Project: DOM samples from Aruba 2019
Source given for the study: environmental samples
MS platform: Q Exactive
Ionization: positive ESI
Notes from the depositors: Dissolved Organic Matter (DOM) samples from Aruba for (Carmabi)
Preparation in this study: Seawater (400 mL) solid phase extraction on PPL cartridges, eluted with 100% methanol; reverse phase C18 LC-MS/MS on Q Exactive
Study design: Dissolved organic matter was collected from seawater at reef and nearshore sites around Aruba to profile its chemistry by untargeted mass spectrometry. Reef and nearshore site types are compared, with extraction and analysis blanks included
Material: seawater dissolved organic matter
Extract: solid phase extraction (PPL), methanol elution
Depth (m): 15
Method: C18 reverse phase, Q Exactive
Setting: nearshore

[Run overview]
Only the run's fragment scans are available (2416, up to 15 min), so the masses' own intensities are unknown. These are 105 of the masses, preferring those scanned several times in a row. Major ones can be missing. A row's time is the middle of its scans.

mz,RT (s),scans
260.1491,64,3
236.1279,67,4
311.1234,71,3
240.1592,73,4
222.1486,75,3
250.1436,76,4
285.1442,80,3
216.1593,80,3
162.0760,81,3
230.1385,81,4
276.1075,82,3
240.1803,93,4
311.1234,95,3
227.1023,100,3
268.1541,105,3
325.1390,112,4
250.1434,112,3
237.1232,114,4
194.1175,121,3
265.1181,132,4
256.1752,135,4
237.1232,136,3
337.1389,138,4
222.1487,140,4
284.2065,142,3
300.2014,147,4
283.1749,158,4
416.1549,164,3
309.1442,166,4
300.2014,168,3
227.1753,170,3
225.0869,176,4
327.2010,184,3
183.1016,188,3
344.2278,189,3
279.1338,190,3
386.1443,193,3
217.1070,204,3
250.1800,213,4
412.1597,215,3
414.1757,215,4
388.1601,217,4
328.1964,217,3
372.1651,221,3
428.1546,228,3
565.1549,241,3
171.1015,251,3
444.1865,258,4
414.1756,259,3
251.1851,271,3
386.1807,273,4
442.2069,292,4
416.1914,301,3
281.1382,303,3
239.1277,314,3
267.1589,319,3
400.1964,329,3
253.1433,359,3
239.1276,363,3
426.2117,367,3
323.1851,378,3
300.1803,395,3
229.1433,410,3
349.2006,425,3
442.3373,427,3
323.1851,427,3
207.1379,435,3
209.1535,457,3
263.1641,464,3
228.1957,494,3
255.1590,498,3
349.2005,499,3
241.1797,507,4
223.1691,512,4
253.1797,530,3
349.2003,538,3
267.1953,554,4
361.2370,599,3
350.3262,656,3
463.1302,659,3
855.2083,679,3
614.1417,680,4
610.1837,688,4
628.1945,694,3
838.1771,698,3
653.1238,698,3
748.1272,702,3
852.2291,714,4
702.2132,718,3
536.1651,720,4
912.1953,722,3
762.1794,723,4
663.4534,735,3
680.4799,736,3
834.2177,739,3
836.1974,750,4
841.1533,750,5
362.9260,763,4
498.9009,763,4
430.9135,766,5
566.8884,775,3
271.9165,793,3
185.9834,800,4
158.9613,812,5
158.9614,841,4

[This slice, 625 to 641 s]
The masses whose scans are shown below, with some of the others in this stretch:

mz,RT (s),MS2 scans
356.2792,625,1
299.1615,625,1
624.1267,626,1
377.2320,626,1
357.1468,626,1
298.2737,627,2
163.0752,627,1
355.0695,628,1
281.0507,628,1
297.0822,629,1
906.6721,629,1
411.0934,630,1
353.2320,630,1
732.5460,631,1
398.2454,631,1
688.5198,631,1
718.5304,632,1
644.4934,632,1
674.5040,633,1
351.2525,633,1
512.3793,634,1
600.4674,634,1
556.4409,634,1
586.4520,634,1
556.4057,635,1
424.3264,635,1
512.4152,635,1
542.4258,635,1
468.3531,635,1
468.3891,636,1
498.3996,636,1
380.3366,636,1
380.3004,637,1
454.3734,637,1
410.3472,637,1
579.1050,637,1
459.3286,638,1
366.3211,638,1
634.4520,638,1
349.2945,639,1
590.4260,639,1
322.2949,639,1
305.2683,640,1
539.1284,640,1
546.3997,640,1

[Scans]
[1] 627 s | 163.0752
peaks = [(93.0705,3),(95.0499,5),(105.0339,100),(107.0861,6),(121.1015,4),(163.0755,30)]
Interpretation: Ion formula C10H11O2+; adduct and structure open.
Peak assignments:
163.0755 C10H11O2+ precursor
107.0861 C8H11+ (C2O2 lost)
105.0339 C7H5O+ (C3H6O lost)
95.0499 C6H7O+ (C4H4O lost)

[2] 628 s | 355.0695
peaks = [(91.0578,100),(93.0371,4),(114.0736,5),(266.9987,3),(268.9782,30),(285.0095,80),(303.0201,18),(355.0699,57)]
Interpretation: Reads as siloxane background ion.

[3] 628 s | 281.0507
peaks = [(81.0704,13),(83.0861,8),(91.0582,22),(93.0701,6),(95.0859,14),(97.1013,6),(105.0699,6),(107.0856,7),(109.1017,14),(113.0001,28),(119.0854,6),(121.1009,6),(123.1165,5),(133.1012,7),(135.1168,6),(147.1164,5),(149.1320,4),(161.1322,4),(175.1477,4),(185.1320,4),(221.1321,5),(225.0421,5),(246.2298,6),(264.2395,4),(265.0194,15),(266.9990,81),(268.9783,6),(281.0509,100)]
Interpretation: No confident match or formula.

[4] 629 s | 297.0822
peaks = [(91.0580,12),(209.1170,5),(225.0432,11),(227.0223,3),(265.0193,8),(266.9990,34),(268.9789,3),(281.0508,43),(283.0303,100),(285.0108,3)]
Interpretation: Likely iron adduct ion: FeC10H25O4S+.

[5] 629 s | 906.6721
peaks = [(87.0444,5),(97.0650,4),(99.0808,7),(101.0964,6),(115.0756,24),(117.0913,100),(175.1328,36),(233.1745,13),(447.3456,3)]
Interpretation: Likely CC(O)COC(C)COC(C)COC(C)COC(C)COC(C)COC(C)COC(C)COC(C)COC(C)COC(C)COC(C)COC(C)COC(C)COC(C)CO (C45H92O16, [M+NH4]+).
Chance of each structure for C45H92O16 [M+NH4]+:
CC(O)COC(C)COC(C)COC(C)COC(C)COC(C)COC(C)COC(C)COC(C)COC(C)COC(C)COC(C)COC(C)COC(C)COC(C)CO (0.77)
something else (0.23)
Peak assignments:
233.1745 C12H25O4+
175.1328 C9H19O3+
117.0913 C6H13O2+
115.0756 C6H11O2+
101.0964 C6H13O+
99.0808 C6H11O+
97.0650 C6H9O+
87.0444 C4H7O2+

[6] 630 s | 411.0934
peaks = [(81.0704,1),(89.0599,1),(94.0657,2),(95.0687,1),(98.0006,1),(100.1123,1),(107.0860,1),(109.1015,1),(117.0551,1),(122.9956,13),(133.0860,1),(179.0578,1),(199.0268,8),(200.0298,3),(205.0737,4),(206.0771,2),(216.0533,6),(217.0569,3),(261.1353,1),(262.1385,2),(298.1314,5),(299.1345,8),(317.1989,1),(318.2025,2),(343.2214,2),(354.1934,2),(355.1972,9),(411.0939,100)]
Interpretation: Small ions: 133.0860 C6H13O3+, 117.0551 C5H9O3+, 109.1015 C8H13+, 107.0860 C8H11+, 100.1123 C6H14N+, 94.0657 C6H8N+, 89.0599 C4H9O2+, 81.0704 C6H9+.

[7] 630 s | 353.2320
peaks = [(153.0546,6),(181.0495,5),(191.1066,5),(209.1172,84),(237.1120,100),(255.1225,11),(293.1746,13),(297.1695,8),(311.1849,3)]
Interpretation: Ion formula probably C20H33O5+.
Peak assignments:
297.1695 C16H25O5+ (C4H8 lost)
293.1746 C17H25O4+ (C3H8O lost)
255.1225 C13H19O5+ (C7H14 lost)
237.1120 C13H17O4+
209.1172 C12H17O3+
191.1066 C12H15O2+
181.0495 C9H9O4+
153.0546 C8H9O3+

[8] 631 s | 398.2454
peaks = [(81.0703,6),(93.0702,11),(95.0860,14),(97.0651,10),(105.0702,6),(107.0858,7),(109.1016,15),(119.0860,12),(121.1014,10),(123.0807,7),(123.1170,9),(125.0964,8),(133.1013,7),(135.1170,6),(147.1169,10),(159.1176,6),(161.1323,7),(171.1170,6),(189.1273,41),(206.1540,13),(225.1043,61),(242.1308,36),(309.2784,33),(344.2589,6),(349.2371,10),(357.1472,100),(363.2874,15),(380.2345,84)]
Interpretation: Small ions: 171.1170 C13H15+, 161.1323 C12H17+, 159.1176 C12H15+, 147.1169 C11H15+, 135.1170 C10H15+, 133.1013 C10H13+, 125.0964 C8H13O+, 123.1170 C9H15+, 123.0807 C8H11O+, 121.1014 C9H13+, 119.0860 C9H11+, 109.1016 C8H13+, 107.0858 C8H11+, 105.0702 C8H9+, 97.0651 C6H9O+, 95.0860 C7H11+, 93.0702 C7H9+, 81.0703 C6H9+.

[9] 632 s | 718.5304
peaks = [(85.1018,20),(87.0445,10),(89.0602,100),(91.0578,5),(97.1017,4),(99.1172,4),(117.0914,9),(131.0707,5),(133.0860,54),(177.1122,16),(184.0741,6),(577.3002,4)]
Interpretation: Tentatively CCCCCCCCCCCOCCOCCOCCOCCOCCOCCOCCOCCOCCOCCOCCOCCO or a related isomer (C35H72O13, [M+NH4]+).
Peak assignments:
177.1122 C8H17O4+
133.0860 C6H13O3+
131.0707 C6H11O3+
117.0914 C6H13O2+
97.1017 C7H13+
89.0602 C4H9O2+
87.0445 C4H7O2+
85.1018 C6H13+

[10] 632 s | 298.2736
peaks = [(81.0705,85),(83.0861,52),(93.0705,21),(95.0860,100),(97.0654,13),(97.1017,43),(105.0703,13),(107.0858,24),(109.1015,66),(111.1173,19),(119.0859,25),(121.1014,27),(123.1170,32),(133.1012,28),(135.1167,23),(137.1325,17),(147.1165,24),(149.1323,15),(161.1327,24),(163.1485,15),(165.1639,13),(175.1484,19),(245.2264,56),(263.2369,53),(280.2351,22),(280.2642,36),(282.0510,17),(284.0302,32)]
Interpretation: Ion formula C18H36NO2+; adduct and structure open. Class: Fatty Acyls.
Peak assignments:
280.2642 C18H34NO+ (H2O lost)
263.2369 C18H31O+ (H2O + NH3 lost)
245.2264 C18H29+ (2 H2O + NH3 lost)
165.1639 C12H21+
163.1485 C12H19+
161.1327 C12H17+
149.1323 C11H17+
147.1165 C11H15+
137.1325 C10H17+
135.1167 C10H15+
133.1012 C10H13+
123.1170 C9H15+
121.1014 C9H13+
119.0859 C9H11+
111.1173 C8H15+
109.1015 C8H13+
107.0858 C8H11+
105.0703 C8H9+
97.1017 C7H13+
97.0654 C6H9O+
95.0860 C7H11+
93.0705 C7H9+
83.0861 C6H11+
81.0705 C6H9+

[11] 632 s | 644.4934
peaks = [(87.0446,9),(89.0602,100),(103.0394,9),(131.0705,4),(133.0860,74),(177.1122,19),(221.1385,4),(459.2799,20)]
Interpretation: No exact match. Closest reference: Polidocanol, CCCCCCCCCCCCOCCOCCOCCOCCOCCOCCOCCOCCOCCO ([M+NH4]+ 600.4681), shifted by +44.0262 (+C2H4O). Ion C32H70NO11+, neutral C32H66O11. The formula is firmer than the structure.
Peak assignments:
459.2799 C20H43O11+
221.1385 C10H21O5+
177.1122 C8H17O4+
133.0860 C6H13O3+
131.0705 C6H11O3+
89.0602 C4H9O2+
87.0446 C4H7O2+

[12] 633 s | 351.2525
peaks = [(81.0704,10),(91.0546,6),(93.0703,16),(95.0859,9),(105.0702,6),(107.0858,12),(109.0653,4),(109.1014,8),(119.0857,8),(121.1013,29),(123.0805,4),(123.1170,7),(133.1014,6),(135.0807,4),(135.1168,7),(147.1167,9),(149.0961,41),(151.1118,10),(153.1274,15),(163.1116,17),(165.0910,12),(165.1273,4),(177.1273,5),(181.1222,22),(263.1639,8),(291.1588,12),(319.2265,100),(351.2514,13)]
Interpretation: Ion C21H35O4+, likely [M+H]+ of C21H34O4; structure open.
Peak assignments:
351.2514 C21H35O4+ precursor
319.2265 C20H31O3+ (CH4O lost)
263.1639 C16H23O3+ (C5H12O lost)
181.1222 C11H17O2+
177.1273 C12H17O+
165.1273 C11H17O+
165.0910 C10H13O2+
163.1116 C11H15O+
153.1274 C10H17O+
151.1118 C10H15O+
149.0961 C10H13O+
147.1167 C11H15+
135.1168 C10H15+
135.0807 C9H11O+
133.1014 C10H13+
123.1170 C9H15+
123.0805 C8H11O+
121.1013 C9H13+
119.0857 C9H11+
109.1014 C8H13+
109.0653 C7H9O+
107.0858 C8H11+
105.0702 C8H9+
95.0859 C7H11+
93.0703 C7H9+
91.0546 C7H7+
81.0704 C6H9+

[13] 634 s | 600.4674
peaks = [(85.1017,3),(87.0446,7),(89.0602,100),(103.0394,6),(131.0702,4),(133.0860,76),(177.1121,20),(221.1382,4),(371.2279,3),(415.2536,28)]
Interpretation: Likely Polidocanol, CCCCCCCCCCCCOCCOCCOCCOCCOCCOCCOCCOCCOCCO or a close isomer (C30H62O10, [M+NH4]+). Class: Organooxygen compounds.
Peak assignments:
415.2536 C18H39O10+
177.1121 C8H17O4+
133.0860 C6H13O3+
103.0394 C4H7O3+
89.0602 C4H9O2+
87.0446 C4H7O2+

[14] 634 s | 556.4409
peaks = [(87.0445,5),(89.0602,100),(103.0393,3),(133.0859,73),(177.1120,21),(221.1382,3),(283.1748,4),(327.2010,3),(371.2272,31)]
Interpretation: Likely Octaethylene glycol monododecyl ether, CCCCCCCCCCCCOCCOCCOCCOCCOCCOCCOCCOCCO or a close isomer (C28H58O9, [M+NH4]+). Class: Organooxygen compounds.
Peak assignments:
371.2272 C16H35O9+
283.1748 C12H27O7+
177.1120 C8H17O4+
133.0859 C6H13O3+
89.0602 C4H9O2+
87.0445 C4H7O2+

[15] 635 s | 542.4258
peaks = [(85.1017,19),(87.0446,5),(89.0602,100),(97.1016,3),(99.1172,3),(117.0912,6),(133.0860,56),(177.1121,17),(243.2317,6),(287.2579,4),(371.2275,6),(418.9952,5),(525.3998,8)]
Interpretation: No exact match. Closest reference: Polidocanol, CCCCCCCCCCCCOCCOCCOCCOCCOCCOCCOCCOCCOCCO ([M+NH4]+ 600.4681), shifted by -58.0419 (-C3H6O). That gives C27H56O9 ([M+NH4]+). The formula is firmer than the structure.
Peak assignments:
525.3998 C27H57O9+ (NH3 lost)
371.2275 C16H35O9+
243.2317 C15H31O2+
177.1121 C8H17O4+
133.0860 C6H13O3+
117.0912 C6H13O2+
99.1172 C7H15+
97.1016 C7H13+
89.0602 C4H9O2+
87.0446 C4H7O2+
85.1017 C6H13+

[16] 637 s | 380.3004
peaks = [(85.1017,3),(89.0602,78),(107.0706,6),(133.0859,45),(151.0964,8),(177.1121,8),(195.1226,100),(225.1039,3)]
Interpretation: Ion C19H42NO6+, likely [M+NH4]+ of C19H38O6; structure open.
Peak assignments:
195.1226 C8H19O5+
177.1121 C8H17O4+
151.0964 C6H15O4+
133.0859 C6H13O3+
107.0706 C4H11O3+
89.0602 C4H9O2+

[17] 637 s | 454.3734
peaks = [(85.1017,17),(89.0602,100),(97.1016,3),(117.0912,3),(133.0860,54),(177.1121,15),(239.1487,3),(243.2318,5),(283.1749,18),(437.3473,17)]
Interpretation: Tentatively CCCCCCCCCCCOCCOCCOCCOCCOCCOCCO or a related isomer (C23H48O7, [M+NH4]+). Class: Organooxygen compounds.
Peak assignments:
437.3473 C23H49O7+ (NH3 lost)
283.1749 C12H27O7+
243.2318 C15H31O2+
177.1121 C8H17O4+
133.0860 C6H13O3+
89.0602 C4H9O2+
85.1017 C6H13+

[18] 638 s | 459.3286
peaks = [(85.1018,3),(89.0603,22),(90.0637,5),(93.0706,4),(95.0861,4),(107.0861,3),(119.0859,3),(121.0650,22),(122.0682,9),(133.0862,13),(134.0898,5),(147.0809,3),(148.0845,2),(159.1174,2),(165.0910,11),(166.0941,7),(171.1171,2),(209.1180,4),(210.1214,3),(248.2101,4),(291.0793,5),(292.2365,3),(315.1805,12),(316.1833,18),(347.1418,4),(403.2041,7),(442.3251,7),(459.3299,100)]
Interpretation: Elutes with scan 17, and the two masses fit one molecule, C23H48O7, as [M+NH4]+ there and [M+Na]+ here. Tentatively CCCCCCCCCCCOCCOCCOCCOCCOCCOCCO or a related isomer (C23H48O7, [M+Na]+). Class: Organooxygen compounds. This ion alone may not settle the call.
Peak assignments:
459.3299 C23H48NaO7+ precursor
209.1180 C12H17O3+
171.1171 C13H15+
165.0910 C10H13O2+
159.1174 C12H15+
147.0809 C10H11O+
133.0862 C6H13O3+
121.0650 C8H9O+
119.0859 C9H11+
107.0861 C8H11+
95.0861 C7H11+
93.0706 C7H9+
89.0603 C4H9O2+
85.1018 C6H13+

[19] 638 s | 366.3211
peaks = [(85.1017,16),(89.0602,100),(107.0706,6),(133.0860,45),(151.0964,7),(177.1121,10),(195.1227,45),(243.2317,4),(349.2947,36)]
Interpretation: Ion C19H44NO5+, likely [M+NH4]+ of C19H40O5; structure open. Class: Organooxygen compounds.
Chance of each structure for C19H40O5 [M+NH4]+:
2-[2-[2-(2-undecoxyethoxy)ethoxy]ethoxy]ethanol, CCCCCCCCCCCOCCOCCOCCOCCO (0.49)
something else (0.51)
Peak assignments:
349.2947 C19H41O5+ (NH3 lost)
195.1227 C8H19O5+
151.0964 C6H15O4+
107.0706 C4H11O3+
85.1017 C6H13+

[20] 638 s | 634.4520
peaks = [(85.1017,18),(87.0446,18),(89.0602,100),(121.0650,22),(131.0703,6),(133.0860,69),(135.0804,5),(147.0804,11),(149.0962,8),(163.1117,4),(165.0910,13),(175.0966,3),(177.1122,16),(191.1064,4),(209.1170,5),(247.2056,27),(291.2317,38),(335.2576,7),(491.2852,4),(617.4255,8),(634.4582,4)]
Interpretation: [M+NH4]+, C33H60O10, CCCCCCCCCc1ccc(OCCOCCOCCOCCOCCOCCOCCOCCOCCO)cc1, Nonoxynol-9 [level 2].
Peak assignments:
634.4582 C33H64NO10+ precursor
617.4255 C33H61O10+ (NH3 lost)
491.2852 C24H43O10+ from *c1ccc(OCCOCCOCCOCCOCCOCCOCCOCCOCCO)cc1
291.2317 C19H31O2+ from *CCOCCOc1ccc(CCCCCCCCC)cc1
247.2056 C17H27O+ from *CCOc1ccc(CCCCCCCCC)cc1
209.1170 C12H17O3+
191.1064 C12H15O2+
177.1122 C8H17O4+ from *CCOCCOCCOCCO
175.0966 C8H15O4+
165.0910 C10H13O2+
163.1117 C11H15O+
149.0962 C10H13O+
147.0804 C10H11O+
135.0804 C9H11O+
133.0860 C6H13O3+ from *CCOCCOCCO
131.0703 C6H11O3+
121.0650 C8H9O+
89.0602 C4H9O2+ from *CCOCCO
87.0446 C4H7O2+
85.1017 C6H13+ from *CCCCCC

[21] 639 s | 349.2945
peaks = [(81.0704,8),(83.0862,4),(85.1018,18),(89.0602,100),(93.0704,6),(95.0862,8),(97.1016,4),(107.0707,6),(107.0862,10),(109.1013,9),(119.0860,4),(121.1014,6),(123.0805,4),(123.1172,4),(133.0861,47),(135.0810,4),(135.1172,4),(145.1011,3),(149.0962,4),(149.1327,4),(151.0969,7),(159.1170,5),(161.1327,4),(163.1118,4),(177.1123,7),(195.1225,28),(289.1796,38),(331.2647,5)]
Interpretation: Appears at about the same time as scan 19, and together they fit one molecule, C19H40O5, as [M+NH4]+ there and [M+H]+ here. Tentatively 2-[2-[2-(2-undecoxyethoxy)ethoxy]ethoxy]ethanol, CCCCCCCCCCCOCCOCCOCCOCCO or a related isomer (C19H40O5, [M+H]+). Class: Organooxygen compounds.
Peak assignments:
195.1225 C8H19O5+
161.1327 C12H17+
159.1170 C12H15+
151.0969 C6H15O4+
149.0962 C10H13O+
121.1014 C9H13+
119.0860 C9H11+
109.1013 C8H13+
107.0862 C8H11+
107.0707 C4H11O3+
95.0862 C7H11+
93.0704 C7H9+
85.1018 C6H13+
81.0704 C6H9+

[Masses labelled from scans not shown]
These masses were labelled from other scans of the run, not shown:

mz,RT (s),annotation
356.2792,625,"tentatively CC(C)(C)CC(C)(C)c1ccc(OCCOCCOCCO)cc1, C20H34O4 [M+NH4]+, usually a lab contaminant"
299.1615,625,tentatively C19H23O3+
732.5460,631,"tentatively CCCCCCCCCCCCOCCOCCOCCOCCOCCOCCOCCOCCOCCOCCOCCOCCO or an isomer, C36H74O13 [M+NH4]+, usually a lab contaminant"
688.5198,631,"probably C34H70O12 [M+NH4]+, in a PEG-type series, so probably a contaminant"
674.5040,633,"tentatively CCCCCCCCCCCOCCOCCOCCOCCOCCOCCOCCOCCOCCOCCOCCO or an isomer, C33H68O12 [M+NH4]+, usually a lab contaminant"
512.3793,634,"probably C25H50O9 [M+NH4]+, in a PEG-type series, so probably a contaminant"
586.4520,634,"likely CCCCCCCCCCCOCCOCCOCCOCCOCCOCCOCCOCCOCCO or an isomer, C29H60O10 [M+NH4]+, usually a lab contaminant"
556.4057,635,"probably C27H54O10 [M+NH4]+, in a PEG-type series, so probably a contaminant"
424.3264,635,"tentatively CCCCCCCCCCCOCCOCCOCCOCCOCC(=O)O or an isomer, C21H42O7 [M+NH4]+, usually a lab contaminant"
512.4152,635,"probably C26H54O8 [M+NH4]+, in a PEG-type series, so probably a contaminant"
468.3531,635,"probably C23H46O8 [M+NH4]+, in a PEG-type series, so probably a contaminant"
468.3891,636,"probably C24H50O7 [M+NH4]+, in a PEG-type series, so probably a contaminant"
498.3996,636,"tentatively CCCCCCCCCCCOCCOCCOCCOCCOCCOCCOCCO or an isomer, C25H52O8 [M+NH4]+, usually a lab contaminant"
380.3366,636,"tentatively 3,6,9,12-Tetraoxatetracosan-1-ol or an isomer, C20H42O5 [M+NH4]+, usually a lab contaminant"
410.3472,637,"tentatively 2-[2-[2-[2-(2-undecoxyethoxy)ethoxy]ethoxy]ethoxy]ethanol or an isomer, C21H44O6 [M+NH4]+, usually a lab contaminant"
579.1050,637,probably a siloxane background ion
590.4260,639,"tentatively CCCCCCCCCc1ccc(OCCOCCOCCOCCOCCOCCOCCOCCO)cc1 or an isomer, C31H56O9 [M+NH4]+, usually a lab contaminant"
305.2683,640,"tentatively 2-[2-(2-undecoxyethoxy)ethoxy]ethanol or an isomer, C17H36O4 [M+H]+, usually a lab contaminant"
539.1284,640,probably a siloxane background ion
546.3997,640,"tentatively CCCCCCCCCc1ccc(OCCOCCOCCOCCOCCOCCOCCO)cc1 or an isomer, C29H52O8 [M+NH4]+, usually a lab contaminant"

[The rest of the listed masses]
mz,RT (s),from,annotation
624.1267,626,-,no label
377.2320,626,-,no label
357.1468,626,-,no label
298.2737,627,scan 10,C18H36NO2+
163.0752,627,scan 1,C10H11O2+
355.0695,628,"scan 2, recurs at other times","probably a siloxane background ion (perhaps background, or a peak's tail)"
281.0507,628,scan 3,no label
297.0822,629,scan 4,probably an iron adduct ion
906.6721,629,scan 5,"likely CC(O)COC(C)COC(C)COC(C)COC(C)COC(C)COC(C)COC(C)COC(C)COC(C)COC(C)COC(C)COC(C)COC(C)COC(C)CO, C45H92O16 [M+NH4]+, usually a lab contaminant"
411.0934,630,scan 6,no label
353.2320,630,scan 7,tentatively C20H33O5+
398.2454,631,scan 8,no label
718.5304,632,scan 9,"tentatively CCCCCCCCCCCOCCOCCOCCOCCOCCOCCOCCOCCOCCOCCOCCOCCO or an isomer, C35H72O13 [M+NH4]+, usually a lab contaminant"
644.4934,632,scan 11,"probably C32H66O11 [M+NH4]+, in a PEG-type series, so probably a contaminant"
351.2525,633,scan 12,probably C21H34O4 [M+H]+
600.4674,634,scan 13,"likely Polidocanol or an isomer, C30H62O10 [M+NH4]+, usually a lab contaminant"
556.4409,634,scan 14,"likely Octaethylene glycol monododecyl ether or an isomer, C28H58O9 [M+NH4]+, usually a lab contaminant"
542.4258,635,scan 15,"probably C27H56O9 [M+NH4]+, in a PEG-type series, so probably a contaminant"
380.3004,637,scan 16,"probably C19H38O6 [M+NH4]+, in a PEG-type series, so probably a contaminant"
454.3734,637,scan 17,"tentatively CCCCCCCCCCCOCCOCCOCCOCCOCCOCCO or an isomer, C23H48O7 [M+NH4]+, usually a lab contaminant"
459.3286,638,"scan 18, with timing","probably [M+Na]+ of the molecule that gives 454.3734 (tentatively CCCCCCCCCCCOCCOCCOCCOCCOCCOCCO or an isomer), usually a lab contaminant"
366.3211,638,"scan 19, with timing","probably [M+NH4]+ of the molecule that gives 349.2945 (C19H40O5), usually a lab contaminant"
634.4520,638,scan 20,"putatively Nonoxynol-9, C33H60O10 [M+NH4]+, usually a lab contaminant"
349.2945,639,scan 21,"tentatively 2-[2-[2-(2-undecoxyethoxy)ethoxy]ethoxy]ethanol or an isomer, C19H40O5 [M+H]+, usually a lab contaminant"
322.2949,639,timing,"probably [M+NH4]+ of the molecule that gives 305.2683 (tentatively 2-[2-(2-undecoxyethoxy)ethoxy]ethanol or an isomer), usually a lab contaminant"

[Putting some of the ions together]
- At 637 s, 2 masses probably come from one molecule, tentatively CCCCCCCCCCCOCCOCCOCCOCCOCCOCCO or an isomer (C23H48O7), usually a lab contaminant: 454.3734 [M+NH4]+ and 459.3286 [M+Na]+.
- At 639 s, 2 masses probably come from one molecule, tentatively 2-[2-[2-(2-undecoxyethoxy)ethoxy]ethoxy]ethanol or an isomer (C19H40O5), usually a lab contaminant: 349.2945 [M+H]+ and 366.3211 [M+NH4]+.
- At 640 s, 2 masses probably come from one molecule, tentatively 2-[2-(2-undecoxyethoxy)ethoxy]ethanol or an isomer (C17H36O4), usually a lab contaminant: 305.2683 [M+H]+ and 322.2949 [M+NH4]+.